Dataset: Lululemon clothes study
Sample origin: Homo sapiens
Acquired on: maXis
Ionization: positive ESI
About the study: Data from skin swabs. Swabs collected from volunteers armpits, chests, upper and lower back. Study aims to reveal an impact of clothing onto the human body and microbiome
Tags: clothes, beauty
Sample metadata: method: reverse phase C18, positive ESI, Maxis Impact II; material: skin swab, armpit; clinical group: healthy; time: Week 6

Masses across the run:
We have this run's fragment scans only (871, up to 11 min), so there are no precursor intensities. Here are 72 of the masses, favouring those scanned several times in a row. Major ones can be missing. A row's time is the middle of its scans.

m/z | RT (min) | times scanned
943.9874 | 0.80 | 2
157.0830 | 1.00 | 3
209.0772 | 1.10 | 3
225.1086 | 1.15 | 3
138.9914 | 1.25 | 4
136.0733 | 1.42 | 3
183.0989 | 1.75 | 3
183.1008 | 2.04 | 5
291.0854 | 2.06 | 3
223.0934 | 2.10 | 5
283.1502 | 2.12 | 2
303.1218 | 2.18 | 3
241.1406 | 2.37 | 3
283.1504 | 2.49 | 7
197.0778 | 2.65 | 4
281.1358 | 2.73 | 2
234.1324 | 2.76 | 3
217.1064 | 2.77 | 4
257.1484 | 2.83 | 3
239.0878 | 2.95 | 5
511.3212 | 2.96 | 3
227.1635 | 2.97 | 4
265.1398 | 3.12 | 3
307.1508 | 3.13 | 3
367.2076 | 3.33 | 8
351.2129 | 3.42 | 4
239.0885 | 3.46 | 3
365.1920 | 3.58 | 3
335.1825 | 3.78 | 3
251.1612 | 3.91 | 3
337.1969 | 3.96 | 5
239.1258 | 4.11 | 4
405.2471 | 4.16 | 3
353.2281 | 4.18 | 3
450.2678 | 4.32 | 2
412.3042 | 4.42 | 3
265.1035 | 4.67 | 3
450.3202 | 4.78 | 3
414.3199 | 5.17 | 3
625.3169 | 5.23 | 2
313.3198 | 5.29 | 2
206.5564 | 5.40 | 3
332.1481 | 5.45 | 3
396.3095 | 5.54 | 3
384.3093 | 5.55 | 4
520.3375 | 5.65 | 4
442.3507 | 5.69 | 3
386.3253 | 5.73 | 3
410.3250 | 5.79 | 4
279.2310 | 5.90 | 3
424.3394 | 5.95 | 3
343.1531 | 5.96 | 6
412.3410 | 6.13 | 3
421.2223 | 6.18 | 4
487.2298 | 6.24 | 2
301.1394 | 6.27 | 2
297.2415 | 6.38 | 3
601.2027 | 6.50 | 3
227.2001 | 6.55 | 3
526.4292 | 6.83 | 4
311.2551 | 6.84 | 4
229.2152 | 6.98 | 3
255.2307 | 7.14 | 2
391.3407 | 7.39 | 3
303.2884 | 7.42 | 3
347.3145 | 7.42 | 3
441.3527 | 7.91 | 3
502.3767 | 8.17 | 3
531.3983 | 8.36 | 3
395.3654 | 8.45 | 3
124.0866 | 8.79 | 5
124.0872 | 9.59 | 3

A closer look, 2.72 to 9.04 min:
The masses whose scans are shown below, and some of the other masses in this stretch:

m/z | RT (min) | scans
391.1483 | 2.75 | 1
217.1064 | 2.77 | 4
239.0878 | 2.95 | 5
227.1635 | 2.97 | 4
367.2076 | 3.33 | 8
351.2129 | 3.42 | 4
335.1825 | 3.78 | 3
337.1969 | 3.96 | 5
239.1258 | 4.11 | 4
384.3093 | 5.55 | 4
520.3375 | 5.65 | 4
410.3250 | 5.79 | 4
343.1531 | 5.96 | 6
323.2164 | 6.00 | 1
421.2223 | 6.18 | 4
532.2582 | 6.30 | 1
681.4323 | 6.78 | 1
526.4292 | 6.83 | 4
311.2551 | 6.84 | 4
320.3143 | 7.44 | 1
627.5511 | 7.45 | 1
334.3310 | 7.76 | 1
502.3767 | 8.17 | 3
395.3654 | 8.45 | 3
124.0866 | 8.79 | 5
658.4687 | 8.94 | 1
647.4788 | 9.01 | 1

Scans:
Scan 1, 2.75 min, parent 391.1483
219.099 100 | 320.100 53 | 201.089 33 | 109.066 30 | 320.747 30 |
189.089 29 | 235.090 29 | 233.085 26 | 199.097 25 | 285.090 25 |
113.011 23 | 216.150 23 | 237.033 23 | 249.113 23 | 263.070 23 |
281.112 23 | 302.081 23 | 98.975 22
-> Small ions: 109.066 C7H9O+. Tentative formulas, best first: C19H23N2O7+, score 0.17. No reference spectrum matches.

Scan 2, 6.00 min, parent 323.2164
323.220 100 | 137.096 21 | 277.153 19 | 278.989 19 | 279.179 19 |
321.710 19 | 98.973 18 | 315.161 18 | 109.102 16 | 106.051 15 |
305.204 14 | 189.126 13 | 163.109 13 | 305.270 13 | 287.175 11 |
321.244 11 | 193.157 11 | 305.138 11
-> Ion formula C17H32NaO4+; adduct and structure open. Another ion of the same compound would help confirm this.

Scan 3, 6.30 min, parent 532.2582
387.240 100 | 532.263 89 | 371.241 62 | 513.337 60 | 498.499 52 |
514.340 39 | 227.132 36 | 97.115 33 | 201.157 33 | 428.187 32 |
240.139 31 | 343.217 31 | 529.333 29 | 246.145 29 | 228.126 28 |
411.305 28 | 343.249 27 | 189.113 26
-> Formula: undetermined. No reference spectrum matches.

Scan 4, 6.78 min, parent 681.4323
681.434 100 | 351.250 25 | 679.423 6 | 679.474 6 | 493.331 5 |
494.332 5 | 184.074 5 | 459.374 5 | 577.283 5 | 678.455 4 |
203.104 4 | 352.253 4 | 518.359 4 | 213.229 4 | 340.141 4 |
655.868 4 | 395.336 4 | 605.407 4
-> Tentative formulas, best first: C36H61N2O10+, score 0.14. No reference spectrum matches.

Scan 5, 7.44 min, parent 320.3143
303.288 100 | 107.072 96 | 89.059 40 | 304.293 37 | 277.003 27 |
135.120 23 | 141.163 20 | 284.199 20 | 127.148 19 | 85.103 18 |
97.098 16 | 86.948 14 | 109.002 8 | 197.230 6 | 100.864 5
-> [M+NH4]+ of C18H38O3; a weak lead is 2-(2-tetradecoxyethoxy)ethanol, CCCCCCCCCCCCCCOCCOCCO or something close to it. Estimated probability 0.56.
Peaks:
- 85.103: C6H13+
- 107.072: C4H11O3+
- 127.148: C9H19+
- 141.163: C10H21+
- 303.288: C18H39O3+ loss of NH3

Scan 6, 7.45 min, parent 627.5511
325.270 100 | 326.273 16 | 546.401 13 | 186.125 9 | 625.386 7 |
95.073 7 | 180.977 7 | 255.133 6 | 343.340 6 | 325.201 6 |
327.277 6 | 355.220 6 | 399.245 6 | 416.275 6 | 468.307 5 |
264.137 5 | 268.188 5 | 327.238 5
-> Appears at about the same time as scan 5, and the two masses fit one molecule, C18H38O3, as [M+NH4]+ there and [2M+Na]+ here. [2M+Na]+ of C18H38O3; a weak lead is 2-(2-tetradecoxyethoxy)ethanol, CCCCCCCCCCCCCCOCCOCCO or something close to it. Another ion of the same compound would help confirm this. Estimated probability 0.56.
Peaks:
- 325.270: C18H38NaO3+
- 343.340: C25H43+

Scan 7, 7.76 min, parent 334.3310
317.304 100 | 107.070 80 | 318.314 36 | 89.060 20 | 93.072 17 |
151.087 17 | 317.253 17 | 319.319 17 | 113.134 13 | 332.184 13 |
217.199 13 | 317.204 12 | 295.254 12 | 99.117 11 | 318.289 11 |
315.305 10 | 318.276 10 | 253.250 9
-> Ion formula probably C19H44NO3+. Another ion of the same compound would help confirm this. Estimated probability 0.53.
Peaks:
- 99.117: C7H15+
- 107.070: C4H11O3+
- 113.134: C8H17+
- 253.250: C17H33O+
- 317.304: C19H41O3+ loss of NH3

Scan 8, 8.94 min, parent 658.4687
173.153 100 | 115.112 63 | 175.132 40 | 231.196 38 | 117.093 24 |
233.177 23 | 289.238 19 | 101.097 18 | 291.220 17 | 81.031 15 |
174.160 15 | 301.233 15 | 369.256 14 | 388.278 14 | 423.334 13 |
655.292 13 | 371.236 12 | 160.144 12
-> Small ions: 174.160 C8H20N3O+, 160.144 C7H18N3O+, 117.093 C6H13O2+. Formula: undetermined. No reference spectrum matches.

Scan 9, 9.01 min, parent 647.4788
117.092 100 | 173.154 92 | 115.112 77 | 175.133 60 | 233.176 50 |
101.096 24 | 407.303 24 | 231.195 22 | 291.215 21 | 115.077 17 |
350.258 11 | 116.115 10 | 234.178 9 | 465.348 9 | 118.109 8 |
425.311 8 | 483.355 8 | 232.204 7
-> Small ions: 115.077 C6H11O2+. Formula: undetermined. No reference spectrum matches.

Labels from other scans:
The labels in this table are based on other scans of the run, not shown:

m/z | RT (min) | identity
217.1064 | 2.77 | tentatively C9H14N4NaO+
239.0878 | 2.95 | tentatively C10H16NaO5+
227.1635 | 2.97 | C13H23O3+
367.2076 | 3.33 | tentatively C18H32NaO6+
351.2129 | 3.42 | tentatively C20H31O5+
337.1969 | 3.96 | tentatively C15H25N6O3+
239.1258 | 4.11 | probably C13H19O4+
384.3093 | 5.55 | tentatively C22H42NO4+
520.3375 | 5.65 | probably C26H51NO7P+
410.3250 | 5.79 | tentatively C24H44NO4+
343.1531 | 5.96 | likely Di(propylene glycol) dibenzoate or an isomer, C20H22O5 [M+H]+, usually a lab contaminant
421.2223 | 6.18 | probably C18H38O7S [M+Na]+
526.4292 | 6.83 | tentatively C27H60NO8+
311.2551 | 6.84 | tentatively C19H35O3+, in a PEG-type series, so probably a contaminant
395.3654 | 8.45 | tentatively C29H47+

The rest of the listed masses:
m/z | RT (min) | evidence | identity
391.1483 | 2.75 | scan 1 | no label
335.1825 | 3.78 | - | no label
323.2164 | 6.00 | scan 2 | probably C17H32NaO4+
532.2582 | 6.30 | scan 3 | no label
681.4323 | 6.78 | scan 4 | no label
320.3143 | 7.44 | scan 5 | tentatively 2-(2-tetradecoxyethoxy)ethanol or an isomer, C18H38O3 [M+NH4]+, usually a lab contaminant
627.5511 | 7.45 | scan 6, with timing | probably [2M+Na]+ of the molecule that gives 320.3143 (tentatively 2-(2-tetradecoxyethoxy)ethanol or an isomer), usually a lab contaminant
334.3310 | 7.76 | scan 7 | tentatively C19H44NO3+, in a PEG-type series, so probably a contaminant
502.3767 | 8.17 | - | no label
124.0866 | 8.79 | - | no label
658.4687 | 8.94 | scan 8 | no label
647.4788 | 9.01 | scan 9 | no label

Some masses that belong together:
- At 7.44 min, 2 masses probably come from one molecule, tentatively 2-(2-tetradecoxyethoxy)ethanol or an isomer (C18H38O3), usually a lab contaminant: 320.3143 [M+NH4]+ and 627.5511 [2M+Na]+.